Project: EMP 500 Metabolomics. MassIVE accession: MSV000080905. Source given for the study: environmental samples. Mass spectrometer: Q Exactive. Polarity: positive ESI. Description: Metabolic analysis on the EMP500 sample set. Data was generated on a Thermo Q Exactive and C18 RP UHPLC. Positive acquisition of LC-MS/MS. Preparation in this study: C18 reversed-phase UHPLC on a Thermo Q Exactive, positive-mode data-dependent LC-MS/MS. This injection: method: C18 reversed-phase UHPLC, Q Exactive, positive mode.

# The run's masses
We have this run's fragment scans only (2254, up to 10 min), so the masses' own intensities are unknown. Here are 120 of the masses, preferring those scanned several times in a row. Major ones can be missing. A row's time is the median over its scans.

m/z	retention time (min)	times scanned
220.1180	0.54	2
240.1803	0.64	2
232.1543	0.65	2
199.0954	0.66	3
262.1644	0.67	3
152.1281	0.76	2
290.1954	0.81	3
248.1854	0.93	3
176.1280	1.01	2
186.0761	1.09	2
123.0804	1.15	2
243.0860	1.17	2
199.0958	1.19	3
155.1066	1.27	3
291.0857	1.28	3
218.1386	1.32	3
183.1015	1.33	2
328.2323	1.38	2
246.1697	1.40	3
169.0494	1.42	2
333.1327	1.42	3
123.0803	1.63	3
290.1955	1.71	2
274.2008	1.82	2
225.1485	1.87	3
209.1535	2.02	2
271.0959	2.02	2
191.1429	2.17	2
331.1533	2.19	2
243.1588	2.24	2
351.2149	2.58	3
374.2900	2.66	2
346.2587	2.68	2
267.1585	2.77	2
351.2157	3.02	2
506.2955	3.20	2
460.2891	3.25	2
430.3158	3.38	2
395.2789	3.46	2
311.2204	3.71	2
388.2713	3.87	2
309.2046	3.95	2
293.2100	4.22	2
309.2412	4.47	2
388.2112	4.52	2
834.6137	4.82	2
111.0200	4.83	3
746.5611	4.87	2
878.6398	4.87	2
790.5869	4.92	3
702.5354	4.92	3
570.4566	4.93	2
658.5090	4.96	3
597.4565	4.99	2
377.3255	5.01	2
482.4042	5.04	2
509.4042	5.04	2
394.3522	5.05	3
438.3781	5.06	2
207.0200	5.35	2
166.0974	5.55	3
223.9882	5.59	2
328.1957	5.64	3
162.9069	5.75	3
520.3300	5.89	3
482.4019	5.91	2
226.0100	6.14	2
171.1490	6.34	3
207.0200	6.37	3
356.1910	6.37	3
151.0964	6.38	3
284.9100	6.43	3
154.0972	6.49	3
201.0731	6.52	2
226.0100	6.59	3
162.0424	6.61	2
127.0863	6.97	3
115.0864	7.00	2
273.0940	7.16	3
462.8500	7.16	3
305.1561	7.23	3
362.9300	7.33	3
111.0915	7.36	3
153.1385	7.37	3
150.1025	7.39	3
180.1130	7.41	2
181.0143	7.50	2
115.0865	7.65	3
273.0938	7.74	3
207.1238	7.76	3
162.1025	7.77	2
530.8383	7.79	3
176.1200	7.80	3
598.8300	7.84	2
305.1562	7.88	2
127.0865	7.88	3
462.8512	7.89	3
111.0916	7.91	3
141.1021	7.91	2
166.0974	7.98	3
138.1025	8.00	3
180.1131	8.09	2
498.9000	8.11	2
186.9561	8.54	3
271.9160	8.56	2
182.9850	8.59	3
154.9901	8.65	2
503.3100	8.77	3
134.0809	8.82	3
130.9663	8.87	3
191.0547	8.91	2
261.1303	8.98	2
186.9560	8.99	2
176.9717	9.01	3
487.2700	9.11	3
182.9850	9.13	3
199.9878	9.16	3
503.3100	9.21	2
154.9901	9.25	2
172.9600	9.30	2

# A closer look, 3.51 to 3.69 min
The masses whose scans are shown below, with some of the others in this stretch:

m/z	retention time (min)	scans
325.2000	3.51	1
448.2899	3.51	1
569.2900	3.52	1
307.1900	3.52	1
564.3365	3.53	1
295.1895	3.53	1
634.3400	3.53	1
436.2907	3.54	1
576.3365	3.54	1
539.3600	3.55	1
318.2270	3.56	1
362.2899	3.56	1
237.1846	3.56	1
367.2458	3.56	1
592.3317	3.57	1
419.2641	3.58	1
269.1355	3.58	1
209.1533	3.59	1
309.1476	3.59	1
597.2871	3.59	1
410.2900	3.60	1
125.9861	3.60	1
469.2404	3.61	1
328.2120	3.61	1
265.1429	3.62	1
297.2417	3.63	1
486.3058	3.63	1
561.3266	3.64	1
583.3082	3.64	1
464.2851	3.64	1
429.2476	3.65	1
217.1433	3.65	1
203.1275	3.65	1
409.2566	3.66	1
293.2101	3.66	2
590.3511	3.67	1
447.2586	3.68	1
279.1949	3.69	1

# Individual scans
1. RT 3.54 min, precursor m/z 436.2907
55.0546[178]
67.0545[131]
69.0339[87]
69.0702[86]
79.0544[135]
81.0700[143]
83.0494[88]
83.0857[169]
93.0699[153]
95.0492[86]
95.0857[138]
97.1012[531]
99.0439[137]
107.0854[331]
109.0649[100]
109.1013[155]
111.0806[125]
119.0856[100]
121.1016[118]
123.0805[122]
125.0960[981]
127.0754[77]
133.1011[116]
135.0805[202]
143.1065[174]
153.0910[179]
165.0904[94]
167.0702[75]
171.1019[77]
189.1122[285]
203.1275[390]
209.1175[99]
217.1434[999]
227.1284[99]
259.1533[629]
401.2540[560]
Likely formula C21H38O8 ([M+NH4]+, ion C21H42NO8+). Estimated probability 0.99.
Peak formulas, by exact mass:
- 55.0546: C4H7+
- 67.0545: C5H7+
- 69.0339: C4H5O+
- 69.0702: C5H9+
- 79.0544: C6H7+
- 81.0700: C6H9+
- 83.0494: C5H7O+
- 83.0857: C6H11+
- 93.0699: C7H9+
- 95.0492: C6H7O+
- 95.0857: C7H11+
- 97.1012: C7H13+
- 99.0439: C5H7O2+
- 107.0854: C8H11+
- 109.0649: C7H9O+
- 109.1013: C8H13+
- 111.0806: C7H11O+
- 119.0856: C9H11+
- 121.1016: C9H13+
- 123.0805: C8H11O+
- 125.0960: C8H13O+
- 127.0754: C7H11O2+
- 133.1011: C10H13+
- 135.0805: C9H11O+
- 143.1065: C8H15O2+
- 153.0910: C9H13O2+
- 165.0904: C10H13O2+
- 167.0702: C9H11O3+
- 171.1019: C9H15O3+
- 189.1122: C9H17O4+
- 203.1275: C10H19O4+
- 209.1175: C12H17O3+
- 217.1434: C11H21O4+
- 227.1284: C12H19O4+
- 259.1533: C13H23O5+ loss of C8H19NO3
- 401.2540: C21H37O7+ loss of H2O + NH3

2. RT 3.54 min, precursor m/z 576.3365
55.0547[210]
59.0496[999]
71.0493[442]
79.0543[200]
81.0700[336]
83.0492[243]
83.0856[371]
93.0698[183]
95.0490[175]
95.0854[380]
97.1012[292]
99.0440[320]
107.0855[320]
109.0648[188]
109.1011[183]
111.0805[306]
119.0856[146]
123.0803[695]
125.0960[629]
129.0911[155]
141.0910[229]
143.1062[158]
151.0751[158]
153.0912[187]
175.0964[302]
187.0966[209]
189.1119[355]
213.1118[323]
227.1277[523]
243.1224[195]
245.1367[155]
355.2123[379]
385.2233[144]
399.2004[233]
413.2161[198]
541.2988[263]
Ion formula probably C28H50NO11+. Estimated probability 0.56.
Peak formulas, by exact mass:
- 55.0547: C4H7+
- 59.0496: C3H7O+
- 71.0493: C4H7O+
- 79.0543: C6H7+
- 81.0700: C6H9+
- 83.0492: C5H7O+
- 83.0856: C6H11+
- 93.0698: C7H9+
- 95.0490: C6H7O+
- 95.0854: C7H11+
- 97.1012: C7H13+
- 99.0440: C5H7O2+
- 107.0855: C8H11+
- 109.0648: C7H9O+
- 109.1011: C8H13+
- 111.0805: C7H11O+
- 119.0856: C9H11+
- 123.0803: C8H11O+
- 125.0960: C8H13O+
- 129.0911: C7H13O2+
- 141.0910: C8H13O2+
- 143.1062: C8H15O2+
- 151.0751: C9H11O2+
- 153.0912: C9H13O2+
- 175.0964: C8H15O4+
- 187.0966: C9H15O4+
- 189.1119: C9H17O4+
- 213.1118: C11H17O4+
- 227.1277: C12H19O4+
- 243.1224: C12H19O5+
- 355.2123: C19H31O6+
- 385.2233: C20H33O7+ loss of C8H17NO4
- 399.2004: C20H31O8+ loss of C8H19NO3
- 413.2161: C21H33O8+ loss of C7H17NO3
- 541.2988: C28H45O10+ loss of H2O + NH3

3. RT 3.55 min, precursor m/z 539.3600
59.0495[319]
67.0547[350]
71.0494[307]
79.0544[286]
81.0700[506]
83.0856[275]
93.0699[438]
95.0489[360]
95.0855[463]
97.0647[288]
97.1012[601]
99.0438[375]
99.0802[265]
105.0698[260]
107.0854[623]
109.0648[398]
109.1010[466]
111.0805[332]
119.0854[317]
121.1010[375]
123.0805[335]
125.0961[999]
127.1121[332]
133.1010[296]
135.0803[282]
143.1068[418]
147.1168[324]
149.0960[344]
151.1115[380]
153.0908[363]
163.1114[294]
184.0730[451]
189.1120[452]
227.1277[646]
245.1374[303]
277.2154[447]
Small ions: 149.0960 C10H13O+, 147.1168 C11H15+, 143.1068 C8H15O2+, 133.1010 C10H13+, 127.1121 C8H15O+, 125.0961 C8H13O+, 123.0805 C8H11O+, 121.1010 C9H13+, 119.0854 C9H11+, 111.0805 C7H11O+, 109.1010 C8H13+, 109.0648 C7H9O+, 107.0854 C8H11+, 105.0698 C8H9+, 97.1012 C7H13+, 97.0647 C6H9O+, 95.0855 C7H11+, 93.0699 C7H9+, 83.0856 C6H11+, 81.0700 C6H9+, 79.0544 C6H7+, 71.0494 C4H7O+, 67.0547 C5H7+, 59.0495 C3H7O+.

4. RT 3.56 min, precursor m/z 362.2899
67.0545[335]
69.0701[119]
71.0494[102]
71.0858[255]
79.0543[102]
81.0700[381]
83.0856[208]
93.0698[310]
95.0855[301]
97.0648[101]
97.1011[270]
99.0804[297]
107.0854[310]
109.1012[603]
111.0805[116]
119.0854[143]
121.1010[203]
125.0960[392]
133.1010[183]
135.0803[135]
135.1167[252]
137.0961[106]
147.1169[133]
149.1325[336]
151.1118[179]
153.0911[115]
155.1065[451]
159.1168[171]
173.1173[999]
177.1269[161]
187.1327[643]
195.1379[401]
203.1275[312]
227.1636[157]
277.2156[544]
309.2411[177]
Likely formula C19H36O5 ([M+NH4]+, ion C19H40NO5+). Estimated probability 0.98. Likely class: Fatty Acyls.
Peak formulas, by exact mass:
- 67.0545: C5H7+
- 69.0701: C5H9+
- 71.0494: C4H7O+
- 71.0858: C5H11+
- 79.0543: C6H7+
- 81.0700: C6H9+
- 83.0856: C6H11+
- 93.0698: C7H9+
- 95.0855: C7H11+
- 97.0648: C6H9O+
- 97.1011: C7H13+
- 99.0804: C6H11O+
- 107.0854: C8H11+
- 109.1012: C8H13+
- 111.0805: C7H11O+
- 119.0854: C9H11+
- 121.1010: C9H13+
- 125.0960: C8H13O+
- 133.1010: C10H13+
- 135.0803: C9H11O+
- 135.1167: C10H15+
- 137.0961: C9H13O+
- 147.1169: C11H15+
- 149.1325: C11H17+
- 151.1118: C10H15O+
- 153.0911: C9H13O2+
- 155.1065: C9H15O2+
- 159.1168: C12H15+
- 173.1173: C9H17O3+ loss of C10H23NO2
- 177.1269: C12H17O+
- 187.1327: C10H19O3+ loss of C9H21NO2
- 195.1379: C12H19O2+
- 203.1275: C10H19O4+ loss of C9H21NO
- 277.2156: C18H29O2+
- 309.2411: C19H33O3+ loss of 2 H2O + NH3

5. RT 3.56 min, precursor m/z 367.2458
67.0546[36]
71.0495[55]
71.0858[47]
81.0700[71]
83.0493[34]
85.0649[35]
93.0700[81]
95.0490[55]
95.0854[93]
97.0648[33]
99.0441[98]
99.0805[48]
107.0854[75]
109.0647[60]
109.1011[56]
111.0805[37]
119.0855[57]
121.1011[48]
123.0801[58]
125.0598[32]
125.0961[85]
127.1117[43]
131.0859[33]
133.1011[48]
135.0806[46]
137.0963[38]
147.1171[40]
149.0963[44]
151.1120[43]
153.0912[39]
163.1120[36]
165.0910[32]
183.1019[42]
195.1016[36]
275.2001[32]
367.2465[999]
Comes out with scan 4, and together they fit one molecule, C19H36O5, as [M+NH4]+ there and [M+Na]+ here. A weak lead: FA 18:1;O3 methyl ester, C19H36O5, [M+Na]+. Another ion of the same compound would help confirm this. Estimated probability 0.61.
Peak formulas, by exact mass:
- 67.0546: C5H7+
- 71.0495: C4H7O+
- 71.0858: C5H11+
- 81.0700: C6H9+
- 83.0493: C5H7O+
- 85.0649: C5H9O+
- 93.0700: C7H9+
- 95.0490: C6H7O+
- 95.0854: C7H11+
- 97.0648: C6H9O+
- 99.0441: C5H7O2+
- 99.0805: C6H11O+
- 107.0854: C8H11+
- 109.0647: C7H9O+
- 109.1011: C8H13+
- 111.0805: C7H11O+
- 119.0855: C9H11+
- 121.1011: C9H13+
- 123.0801: C8H11O+
- 125.0598: C7H9O2+
- 125.0961: C8H13O+
- 127.1117: C8H15O+
- 131.0859: C10H11+
- 133.1011: C10H13+
- 135.0806: C9H11O+
- 137.0963: C9H13O+
- 147.1171: C11H15+
- 149.0963: C10H13O+
- 151.1120: C10H15O+
- 153.0912: C9H13O2+
- 163.1120: C11H15O+
- 165.0910: C10H13O2+
- 183.1019: C10H15O3+
- 195.1016: C11H15O3+
- 275.2001: C18H27O2+
- 367.2465: precursor

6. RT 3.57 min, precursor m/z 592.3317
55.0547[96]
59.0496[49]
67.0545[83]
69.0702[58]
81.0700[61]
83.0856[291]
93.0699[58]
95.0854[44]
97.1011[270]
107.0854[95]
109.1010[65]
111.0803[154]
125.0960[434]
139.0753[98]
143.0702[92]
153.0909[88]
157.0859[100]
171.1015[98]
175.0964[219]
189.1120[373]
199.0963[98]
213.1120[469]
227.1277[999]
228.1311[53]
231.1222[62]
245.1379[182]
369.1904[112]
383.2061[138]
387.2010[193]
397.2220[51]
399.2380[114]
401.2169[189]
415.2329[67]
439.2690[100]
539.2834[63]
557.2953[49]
Ion formula probably C28H50NO12+.
Peak formulas, by exact mass:
- 55.0547: C4H7+
- 59.0496: C3H7O+
- 67.0545: C5H7+
- 69.0702: C5H9+
- 81.0700: C6H9+
- 83.0856: C6H11+
- 93.0699: C7H9+
- 95.0854: C7H11+
- 97.1011: C7H13+
- 107.0854: C8H11+
- 109.1010: C8H13+
- 111.0803: C7H11O+
- 125.0960: C8H13O+
- 139.0753: C8H11O2+
- 143.0702: C7H11O3+
- 153.0909: C9H13O2+
- 157.0859: C8H13O3+
- 171.1015: C9H15O3+
- 175.0964: C8H15O4+
- 189.1120: C9H17O4+
- 199.0963: C10H15O4+
- 213.1120: C11H17O4+
- 227.1277: C12H19O4+
- 231.1222: C11H19O5+
- 245.1379: C12H21O5+
- 369.1904: C19H29O7+
- 383.2061: C20H31O7+
- 387.2010: C19H31O8+
- 397.2220: C21H33O7+ loss of C7H17NO5
- 399.2380: C21H35O7+ loss of C7H15NO5
- 401.2169: C20H33O8+ loss of C8H17NO4
- 415.2329: C21H35O8+ loss of C7H15NO4
- 439.2690: C24H39O7+ loss of C4H11NO5
- 539.2834: C28H43O10+ loss of 2 H2O + NH3
- 557.2953: C28H45O11+ loss of H2O + NH3

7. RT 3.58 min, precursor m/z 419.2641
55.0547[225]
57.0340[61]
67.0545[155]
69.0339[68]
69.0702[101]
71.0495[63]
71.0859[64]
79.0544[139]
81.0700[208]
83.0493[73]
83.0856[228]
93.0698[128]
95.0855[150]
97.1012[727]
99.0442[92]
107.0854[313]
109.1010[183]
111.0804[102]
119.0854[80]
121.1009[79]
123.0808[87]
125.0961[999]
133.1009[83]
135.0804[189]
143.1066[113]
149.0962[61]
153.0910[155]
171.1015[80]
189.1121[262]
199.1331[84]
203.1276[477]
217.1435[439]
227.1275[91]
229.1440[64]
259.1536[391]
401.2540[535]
Comes out with scan 1, and together they fit one molecule, C21H38O8, as [M+NH4]+ there and [M+H]+ here. The ion is then C21H39O8+.
Peak formulas, by exact mass:
- 55.0547: C4H7+
- 57.0340: C3H5O+
- 67.0545: C5H7+
- 69.0339: C4H5O+
- 69.0702: C5H9+
- 71.0495: C4H7O+
- 71.0859: C5H11+
- 79.0544: C6H7+
- 81.0700: C6H9+
- 83.0493: C5H7O+
- 83.0856: C6H11+
- 93.0698: C7H9+
- 95.0855: C7H11+
- 97.1012: C7H13+
- 99.0442: C5H7O2+
- 107.0854: C8H11+
- 109.1010: C8H13+
- 111.0804: C7H11O+
- 119.0854: C9H11+
- 121.1009: C9H13+
- 123.0808: C8H11O+
- 125.0961: C8H13O+
- 133.1009: C10H13+
- 135.0804: C9H11O+
- 143.1066: C8H15O2+
- 149.0962: C10H13O+
- 153.0910: C9H13O2+
- 171.1015: C9H15O3+
- 189.1121: C9H17O4+
- 199.1331: C11H19O3+
- 203.1276: C10H19O4+
- 217.1435: C11H21O4+
- 227.1275: C12H19O4+ loss of C9H20O4
- 229.1440: C12H21O4+ loss of C9H18O4
- 259.1536: C13H23O5+ loss of C8H16O3
- 401.2540: C21H37O7+ loss of H2O

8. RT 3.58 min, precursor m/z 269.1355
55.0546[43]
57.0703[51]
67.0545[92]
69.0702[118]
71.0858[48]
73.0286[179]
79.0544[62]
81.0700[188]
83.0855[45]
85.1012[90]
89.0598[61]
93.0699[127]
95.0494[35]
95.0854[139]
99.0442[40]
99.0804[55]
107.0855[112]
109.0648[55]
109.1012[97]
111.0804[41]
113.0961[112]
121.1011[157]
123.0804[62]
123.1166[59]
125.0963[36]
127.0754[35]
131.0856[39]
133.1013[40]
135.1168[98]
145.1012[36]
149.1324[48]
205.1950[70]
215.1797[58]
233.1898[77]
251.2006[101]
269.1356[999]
Ion formula probably C12H22NaO5+. The call may need more than this one scan. Estimated probability 0.71.
Peak formulas, by exact mass:
- 55.0546: C4H7+
- 57.0703: C4H9+
- 67.0545: C5H7+
- 69.0702: C5H9+
- 71.0858: C5H11+ loss of C7H11NaO5
- 73.0286: C3H5O2+ loss of C9H17NaO3
- 79.0544: C6H7+
- 81.0700: C6H9+ loss of C6H13NaO5
- 83.0855: C6H11+ loss of C6H11NaO5
- 85.1012: C6H13+ loss of C6H9NaO5
- 89.0598: C4H9O2+ loss of C8H13NaO3
- 93.0699: C7H9+
- 95.0494: C6H7O+
- 95.0854: C7H11+ loss of C5H11NaO5
- 99.0442: C5H7O2+ loss of C7H15NaO3
- 99.0804: C6H11O+ loss of C6H11NaO4
- 107.0855: C8H11+
- 109.0648: C7H9O+
- 109.1012: C8H13+ loss of C4H9NaO5
- 111.0804: C7H11O+ loss of C5H11NaO4
- 113.0961: C7H13O+ loss of C5H9NaO4
- 121.1011: C9H13+
- 123.0804: C8H11O+
- 123.1166: C9H15+ loss of C3H7NaO5
- 125.0963: C8H13O+ loss of C4H9NaO4
- 127.0754: C7H11O2+ loss of C5H11NaO3
- 131.0856: C10H11+
- 133.1013: C10H13+
- 135.1168: C10H15+
- 145.1012: C11H13+
- 149.1324: C11H17+
- 269.1356: precursor

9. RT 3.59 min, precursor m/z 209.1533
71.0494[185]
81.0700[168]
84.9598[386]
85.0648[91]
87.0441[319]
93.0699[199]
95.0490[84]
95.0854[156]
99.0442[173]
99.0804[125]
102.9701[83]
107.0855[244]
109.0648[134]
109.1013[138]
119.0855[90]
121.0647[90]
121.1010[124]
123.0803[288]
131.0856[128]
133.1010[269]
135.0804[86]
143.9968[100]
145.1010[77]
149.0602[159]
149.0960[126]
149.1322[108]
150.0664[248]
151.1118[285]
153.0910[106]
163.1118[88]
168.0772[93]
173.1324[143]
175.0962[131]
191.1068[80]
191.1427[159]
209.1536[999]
Likely formula C13H20O2 ([M+H]+, ion C13H21O2+). Estimated probability 0.78.
Peak formulas, by exact mass:
- 71.0494: C4H7O+ loss of C9H14O
- 81.0700: C6H9+ loss of C7H12O2
- 85.0648: C5H9O+ loss of C8H12O
- 87.0441: C4H7O2+ loss of C9H14
- 93.0699: C7H9+ loss of C6H12O2
- 95.0490: C6H7O+ loss of C7H14O
- 95.0854: C7H11+ loss of C6H10O2
- 99.0442: C5H7O2+ loss of C8H14
- 99.0804: C6H11O+ loss of C7H10O
- 107.0855: C8H11+ loss of C5H10O2
- 109.0648: C7H9O+ loss of C6H12O
- 109.1013: C8H13+ loss of C5H8O2
- 119.0855: C9H11+ loss of C4H10O2
- 121.0647: C8H9O+ loss of C5H12O
- 121.1010: C9H13+ loss of C4H8O2
- 123.0803: C8H11O+ loss of C5H10O
- 131.0856: C10H11+
- 133.1010: C10H13+ loss of C3H8O2
- 135.0804: C9H11O+ loss of C4H10O
- 145.1010: C11H13+
- 149.0960: C10H13O+ loss of C3H8O
- 149.1322: C11H17+ loss of C2H4O2
- 151.1118: C10H15O+ loss of C3H6O
- 153.0910: C9H13O2+ loss of C4H8
- 163.1118: C11H15O+ loss of C2H6O
- 173.1324: C13H17+ loss of 2 H2O
- 191.1427: C13H19O+ loss of H2O
- 209.1536: precursor
Chance of each structure for C13H20O2 [M+H]+:
- CC(=O)C=CC12OC1(C)CCCC2(C)C: 7%
- CC(=O)C=CC1C(C)=CC(O)CC1(C)C: 6%
- none of these: 87%

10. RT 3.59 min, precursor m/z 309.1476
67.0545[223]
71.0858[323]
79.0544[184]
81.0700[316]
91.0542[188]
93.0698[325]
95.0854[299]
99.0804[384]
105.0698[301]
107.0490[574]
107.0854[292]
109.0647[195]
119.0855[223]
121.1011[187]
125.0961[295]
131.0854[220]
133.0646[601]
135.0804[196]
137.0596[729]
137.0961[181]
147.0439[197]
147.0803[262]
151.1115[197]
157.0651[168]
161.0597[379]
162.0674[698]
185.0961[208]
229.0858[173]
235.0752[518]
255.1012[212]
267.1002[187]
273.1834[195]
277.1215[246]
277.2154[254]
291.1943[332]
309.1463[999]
Precursor loses CH4O to 277.1215, C3H6 to 267.1002. Ranked ion formulas (unconfirmed): C20H21O3+ 0.73; C12H25N2O5S+ 0.10. Assuming C20H21O3+: assigned product ions: 277.1215 C19H17O2+, 267.1002 C17H15O3+, 255.1012 C16H15O3+, 235.0752 C16H11O2+, 229.0858 C14H13O3+, 185.0961 C13H13O+, 161.0597 C10H9O2+, 157.0651 C11H9O+, 151.1115 C10H15O+, 147.0803 C10H11O+, 147.0439 C9H7O2+, 137.0961 C9H13O+, 137.0596 C8H9O2+, 135.0804 C9H11O+, 133.0646 C9H9O+, 131.0854 C10H11+, 125.0961 C8H13O+, 121.1011 C9H13+, 119.0855 C9H11+, 109.0647 C7H9O+, 107.0854 C8H11+, 107.0490 C7H7O+, 105.0698 C8H9+, 99.0804 C6H11O+, 95.0854 C7H11+, 93.0698 C7H9+, 91.0542 C7H7+, 81.0700 C6H9+, 79.0544 C6H7+, 71.0858 C5H11+, 67.0545 C5H7+.

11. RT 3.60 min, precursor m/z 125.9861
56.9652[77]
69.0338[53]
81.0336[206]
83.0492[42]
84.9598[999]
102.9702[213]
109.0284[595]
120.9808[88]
Reads as inorganic or metal-containing ion. Estimated probability 0.80.

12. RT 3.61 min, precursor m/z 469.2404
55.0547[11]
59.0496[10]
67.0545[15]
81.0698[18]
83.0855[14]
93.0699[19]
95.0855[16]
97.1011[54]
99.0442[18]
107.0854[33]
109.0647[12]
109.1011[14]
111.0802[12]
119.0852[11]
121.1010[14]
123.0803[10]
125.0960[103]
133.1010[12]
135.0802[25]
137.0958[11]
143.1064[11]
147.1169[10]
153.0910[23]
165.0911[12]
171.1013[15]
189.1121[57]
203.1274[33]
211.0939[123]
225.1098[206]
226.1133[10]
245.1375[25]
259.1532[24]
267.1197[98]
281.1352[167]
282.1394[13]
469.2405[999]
Ion formula probably C22H38NaO9+.
Peak formulas, by exact mass:
- 55.0547: C4H7+
- 59.0496: C3H7O+
- 67.0545: C5H7+
- 81.0698: C6H9+
- 83.0855: C6H11+
- 93.0699: C7H9+
- 95.0855: C7H11+
- 97.1011: C7H13+
- 99.0442: C5H7O2+
- 107.0854: C8H11+
- 109.0647: C7H9O+
- 109.1011: C8H13+
- 111.0802: C7H11O+
- 119.0852: C9H11+
- 121.1010: C9H13+
- 123.0803: C8H11O+
- 125.0960: C8H13O+
- 133.1010: C10H13+
- 135.0802: C9H11O+
- 137.0958: C9H13O+
- 143.1064: C8H15O2+
- 147.1169: C11H15+
- 153.0910: C9H13O2+
- 165.0911: C10H13O2+
- 171.1013: C9H15O3+
- 189.1121: C9H17O4+
- 203.1274: C10H19O4+
- 211.0939: C9H16NaO4+
- 225.1098: C10H18NaO4+
- 245.1375: C12H21O5+
- 259.1532: C13H23O5+
- 267.1197: C12H20NaO5+
- 281.1352: C13H22NaO5+ loss of C9H16O4
- 469.2405: precursor

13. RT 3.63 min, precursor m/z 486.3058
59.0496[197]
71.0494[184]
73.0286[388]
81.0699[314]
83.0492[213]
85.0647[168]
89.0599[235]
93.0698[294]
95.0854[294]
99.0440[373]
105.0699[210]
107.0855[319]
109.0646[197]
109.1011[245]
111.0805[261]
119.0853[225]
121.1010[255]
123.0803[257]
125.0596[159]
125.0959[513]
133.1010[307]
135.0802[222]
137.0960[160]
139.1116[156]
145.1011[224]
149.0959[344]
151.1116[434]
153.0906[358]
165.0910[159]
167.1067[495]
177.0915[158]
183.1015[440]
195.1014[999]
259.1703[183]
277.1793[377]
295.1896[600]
Ion formula probably C25H44NO8+. A better scan would help confirm this. Estimated probability 0.76.
Peak formulas, by exact mass:
- 59.0496: C3H7O+
- 71.0494: C4H7O+
- 73.0286: C3H5O2+
- 81.0699: C6H9+
- 83.0492: C5H7O+
- 85.0647: C5H9O+
- 89.0599: C4H9O2+
- 93.0698: C7H9+
- 95.0854: C7H11+
- 99.0440: C5H7O2+
- 105.0699: C8H9+
- 107.0855: C8H11+
- 109.0646: C7H9O+
- 109.1011: C8H13+
- 111.0805: C7H11O+
- 119.0853: C9H11+
- 121.1010: C9H13+
- 123.0803: C8H11O+
- 125.0596: C7H9O2+
- 125.0959: C8H13O+
- 133.1010: C10H13+
- 135.0802: C9H11O+
- 137.0960: C9H13O+
- 139.1116: C9H15O+
- 145.1011: C11H13+
- 149.0959: C10H13O+
- 151.1116: C10H15O+
- 153.0906: C9H13O2+
- 165.0910: C10H13O2+
- 167.1067: C10H15O2+
- 177.0915: C11H13O2+
- 183.1015: C10H15O3+
- 195.1014: C11H15O3+
- 259.1703: C17H23O2+
- 277.1793: C17H25O3+
- 295.1896: C17H27O4+ loss of C8H17NO4

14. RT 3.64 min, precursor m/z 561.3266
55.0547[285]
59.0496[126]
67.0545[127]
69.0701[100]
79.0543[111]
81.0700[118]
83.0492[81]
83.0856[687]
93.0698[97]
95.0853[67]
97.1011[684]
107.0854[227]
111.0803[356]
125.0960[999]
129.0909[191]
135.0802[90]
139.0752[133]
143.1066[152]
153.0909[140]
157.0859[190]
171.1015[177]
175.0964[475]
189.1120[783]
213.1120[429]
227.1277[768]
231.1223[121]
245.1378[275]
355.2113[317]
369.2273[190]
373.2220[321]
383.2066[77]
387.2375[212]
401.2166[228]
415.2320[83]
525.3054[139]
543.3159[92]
Ion formula probably C28H49O11+.
Peak formulas, by exact mass:
- 55.0547: C4H7+
- 59.0496: C3H7O+
- 67.0545: C5H7+
- 69.0701: C5H9+
- 79.0543: C6H7+
- 81.0700: C6H9+
- 83.0492: C5H7O+
- 83.0856: C6H11+
- 93.0698: C7H9+
- 95.0853: C7H11+
- 97.1011: C7H13+
- 107.0854: C8H11+
- 111.0803: C7H11O+
- 125.0960: C8H13O+
- 129.0909: C7H13O2+
- 135.0802: C9H11O+
- 139.0752: C8H11O2+
- 143.1066: C8H15O2+
- 153.0909: C9H13O2+
- 157.0859: C8H13O3+
- 171.1015: C9H15O3+
- 175.0964: C8H15O4+
- 189.1120: C9H17O4+
- 213.1120: C11H17O4+
- 227.1277: C12H19O4+
- 231.1223: C11H19O5+
- 245.1378: C12H21O5+
- 355.2113: C19H31O6+
- 369.2273: C20H33O6+ loss of C8H16O5
- 373.2220: C19H33O7+ loss of C9H16O4
- 383.2066: C20H31O7+ loss of C8H18O4
- 387.2375: C20H35O7+ loss of C8H14O4
- 401.2166: C20H33O8+ loss of C8H16O3
- 415.2320: C21H35O8+ loss of C7H14O3
- 525.3054: C28H45O9+ loss of 2 H2O
- 543.3159: C28H47O10+ loss of H2O

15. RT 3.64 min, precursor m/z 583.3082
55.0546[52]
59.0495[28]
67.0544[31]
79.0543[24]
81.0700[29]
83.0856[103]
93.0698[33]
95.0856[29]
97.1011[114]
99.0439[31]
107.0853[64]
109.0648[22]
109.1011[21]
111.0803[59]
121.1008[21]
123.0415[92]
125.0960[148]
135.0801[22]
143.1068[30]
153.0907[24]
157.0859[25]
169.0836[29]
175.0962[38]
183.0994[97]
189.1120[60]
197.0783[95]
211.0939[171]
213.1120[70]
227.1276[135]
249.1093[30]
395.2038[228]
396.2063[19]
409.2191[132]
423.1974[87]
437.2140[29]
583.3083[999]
Ion formula probably C28H48NaO11+. Estimated probability 0.57.
Peak formulas, by exact mass:
- 55.0546: C4H7+
- 59.0495: C3H7O+
- 67.0544: C5H7+
- 79.0543: C6H7+
- 81.0700: C6H9+
- 83.0856: C6H11+
- 93.0698: C7H9+
- 95.0856: C7H11+
- 97.1011: C7H13+
- 99.0439: C5H7O2+
- 107.0853: C8H11+
- 109.0648: C7H9O+
- 109.1011: C8H13+
- 111.0803: C7H11O+
- 121.1008: C9H13+
- 123.0415: C5H8NaO2+
- 125.0960: C8H13O+
- 135.0801: C9H11O+
- 143.1068: C8H15O2+
- 153.0907: C9H13O2+
- 157.0859: C8H13O3+
- 169.0836: C7H14NaO3+
- 175.0962: C8H15O4+
- 183.0994: C8H16NaO3+
- 189.1120: C9H17O4+
- 197.0783: C8H14NaO4+
- 211.0939: C9H16NaO4+
- 213.1120: C11H17O4+
- 227.1276: C12H19O4+
- 249.1093: C12H18NaO4+
- 395.2038: C19H32NaO7+ loss of C9H16O4
- 409.2191: C20H34NaO7+ loss of C8H14O4
- 423.1974: C20H32NaO8+ loss of C8H16O3
- 437.2140: C21H34NaO8+ loss of C7H14O3
- 583.3083: precursor

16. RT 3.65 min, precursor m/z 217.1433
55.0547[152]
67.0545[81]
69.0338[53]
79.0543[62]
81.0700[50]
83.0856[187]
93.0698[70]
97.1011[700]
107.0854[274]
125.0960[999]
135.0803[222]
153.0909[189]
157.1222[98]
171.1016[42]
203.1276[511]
[M+H]+ of C11H20O4, probably Dimethyl azelate, COC(=O)CCCCCCCC(=O)OC. Estimated probability 0.71. Likely class: Fatty Acyls.
Peak formulas, by exact mass:
- 55.0547: C4H7+ loss of C7H14O4
- 67.0545: C5H7+ loss of C6H14O4
- 69.0338: C4H5O+ loss of C7H16O3
- 79.0543: C6H7+
- 81.0700: C6H9+ loss of C5H12O4
- 83.0856: C6H11+ loss of C5H10O4
- 93.0698: C7H9+
- 97.1011: C7H13+ loss of C4H8O4
- 107.0854: C8H11+
- 125.0960: C8H13O+ loss of C3H8O3
- 135.0803: C9H11O+
- 153.0909: C9H13O2+
- 157.1222: C9H17O2+ (*CCCCCCCC(=O)OC)
- 171.1016: C9H15O3+ loss of C2H6O
- 203.1276: C10H19O4+ loss of CH2
Chance of each structure for C11H20O4 [M+H]+:
- Dimethyl azelate, COC(=O)CCCCCCCC(=O)OC: 71%
- 10-Methoxy-10-oxodecanoic acid, COC(=O)CCCCCCCCC(=O)O: 4%
- none of these: 25%

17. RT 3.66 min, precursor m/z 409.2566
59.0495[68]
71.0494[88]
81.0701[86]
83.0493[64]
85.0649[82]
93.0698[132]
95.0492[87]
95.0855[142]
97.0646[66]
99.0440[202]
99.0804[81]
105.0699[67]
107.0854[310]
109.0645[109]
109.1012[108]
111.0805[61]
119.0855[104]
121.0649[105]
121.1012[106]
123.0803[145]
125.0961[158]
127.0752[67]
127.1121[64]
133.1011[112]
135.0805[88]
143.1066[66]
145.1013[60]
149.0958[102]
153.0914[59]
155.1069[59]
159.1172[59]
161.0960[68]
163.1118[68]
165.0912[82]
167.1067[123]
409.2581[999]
Likely formula C21H38O6 ([M+Na]+, ion C21H38NaO6+). Another ion of the same compound would help confirm this. Estimated probability 0.84.
Peak formulas, by exact mass:
- 59.0495: C3H7O+
- 71.0494: C4H7O+
- 81.0701: C6H9+
- 83.0493: C5H7O+
- 85.0649: C5H9O+
- 93.0698: C7H9+
- 95.0492: C6H7O+
- 95.0855: C7H11+
- 97.0646: C6H9O+
- 99.0440: C5H7O2+
- 99.0804: C6H11O+
- 105.0699: C8H9+
- 107.0854: C8H11+
- 109.0645: C7H9O+
- 109.1012: C8H13+
- 111.0805: C7H11O+
- 119.0855: C9H11+
- 121.0649: C8H9O+
- 121.1012: C9H13+
- 123.0803: C8H11O+
- 125.0961: C8H13O+
- 127.0752: C7H11O2+
- 127.1121: C8H15O+
- 133.1011: C10H13+
- 135.0805: C9H11O+
- 143.1066: C8H15O2+
- 145.1013: C11H13+
- 149.0958: C10H13O+
- 153.0914: C9H13O2+
- 155.1069: C9H15O2+
- 159.1172: C12H15+
- 161.0960: C11H13O+
- 163.1118: C11H15O+
- 165.0912: C10H13O2+
- 167.1067: C10H15O2+
- 409.2581: precursor

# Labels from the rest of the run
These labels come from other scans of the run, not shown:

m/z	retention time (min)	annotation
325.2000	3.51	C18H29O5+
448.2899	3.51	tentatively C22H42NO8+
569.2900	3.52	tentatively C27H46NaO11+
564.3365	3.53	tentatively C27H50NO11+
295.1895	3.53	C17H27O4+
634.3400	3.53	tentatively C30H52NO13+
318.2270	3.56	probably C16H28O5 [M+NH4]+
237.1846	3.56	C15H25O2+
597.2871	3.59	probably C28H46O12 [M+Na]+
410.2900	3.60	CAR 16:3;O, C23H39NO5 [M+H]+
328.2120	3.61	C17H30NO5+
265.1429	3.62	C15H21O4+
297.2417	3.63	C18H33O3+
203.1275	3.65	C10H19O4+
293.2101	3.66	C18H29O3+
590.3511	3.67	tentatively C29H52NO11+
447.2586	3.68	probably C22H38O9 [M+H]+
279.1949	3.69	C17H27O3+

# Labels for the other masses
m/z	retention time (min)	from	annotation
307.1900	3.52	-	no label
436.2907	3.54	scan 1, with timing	probably [M+NH4]+ of the molecule that gives 419.2641 (C21H38O8)
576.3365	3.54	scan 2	tentatively C28H50NO11+
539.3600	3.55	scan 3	no label
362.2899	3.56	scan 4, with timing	probably [M+NH4]+ of the molecule that gives 367.2458 (tentatively FA 18:1;O3 methyl ester)
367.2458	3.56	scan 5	tentatively FA 18:1;O3 methyl ester, C19H36O5 [M+Na]+
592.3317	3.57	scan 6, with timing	probably [M+NH4]+ of the molecule that gives 597.2871 (C28H46O12)
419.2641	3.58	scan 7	probably C21H38O8 [M+H]+
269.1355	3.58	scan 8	tentatively C12H22NaO5+
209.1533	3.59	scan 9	probably C13H20O2 [M+H]+
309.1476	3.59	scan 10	no label
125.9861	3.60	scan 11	probably an inorganic or metal-containing ion
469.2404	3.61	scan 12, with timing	probably [M+Na]+ of the molecule that gives 447.2586 (C22H38O9)
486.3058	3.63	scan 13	tentatively C25H44NO8+
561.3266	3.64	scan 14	tentatively C28H49O11+
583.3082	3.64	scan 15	tentatively C28H48NaO11+
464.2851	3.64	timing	probably [M+NH4]+ of the molecule that gives 447.2586 (C22H38O9)
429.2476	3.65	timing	probably [M+H-H2O]+ of the molecule that gives 447.2586 (C22H38O9)
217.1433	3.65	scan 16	likely Dimethyl azelate, C11H20O4 [M+H]+
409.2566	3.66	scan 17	probably C21H38O6 [M+Na]+

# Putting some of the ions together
- At 3.56 min, 2 masses probably come from one molecule, tentatively FA 18:1;O3 methyl ester (C19H36O5): 367.2458 [M+Na]+ and 362.2899 [M+NH4]+.
- At 3.58 min, 2 masses probably come from one molecule, C21H38O8: 419.2641 [M+H]+ and 436.2907 [M+NH4]+.
- At 3.59 min, 2 masses probably come from one molecule, C28H46O12: 597.2871 [M+Na]+ and 592.3317 [M+NH4]+.
- At 3.68 min, 4 masses probably come from one molecule, C22H38O9: 447.2586 [M+H]+, 469.2404 [M+Na]+, 464.2851 [M+NH4]+ and 429.2476 [M+H-H2O]+.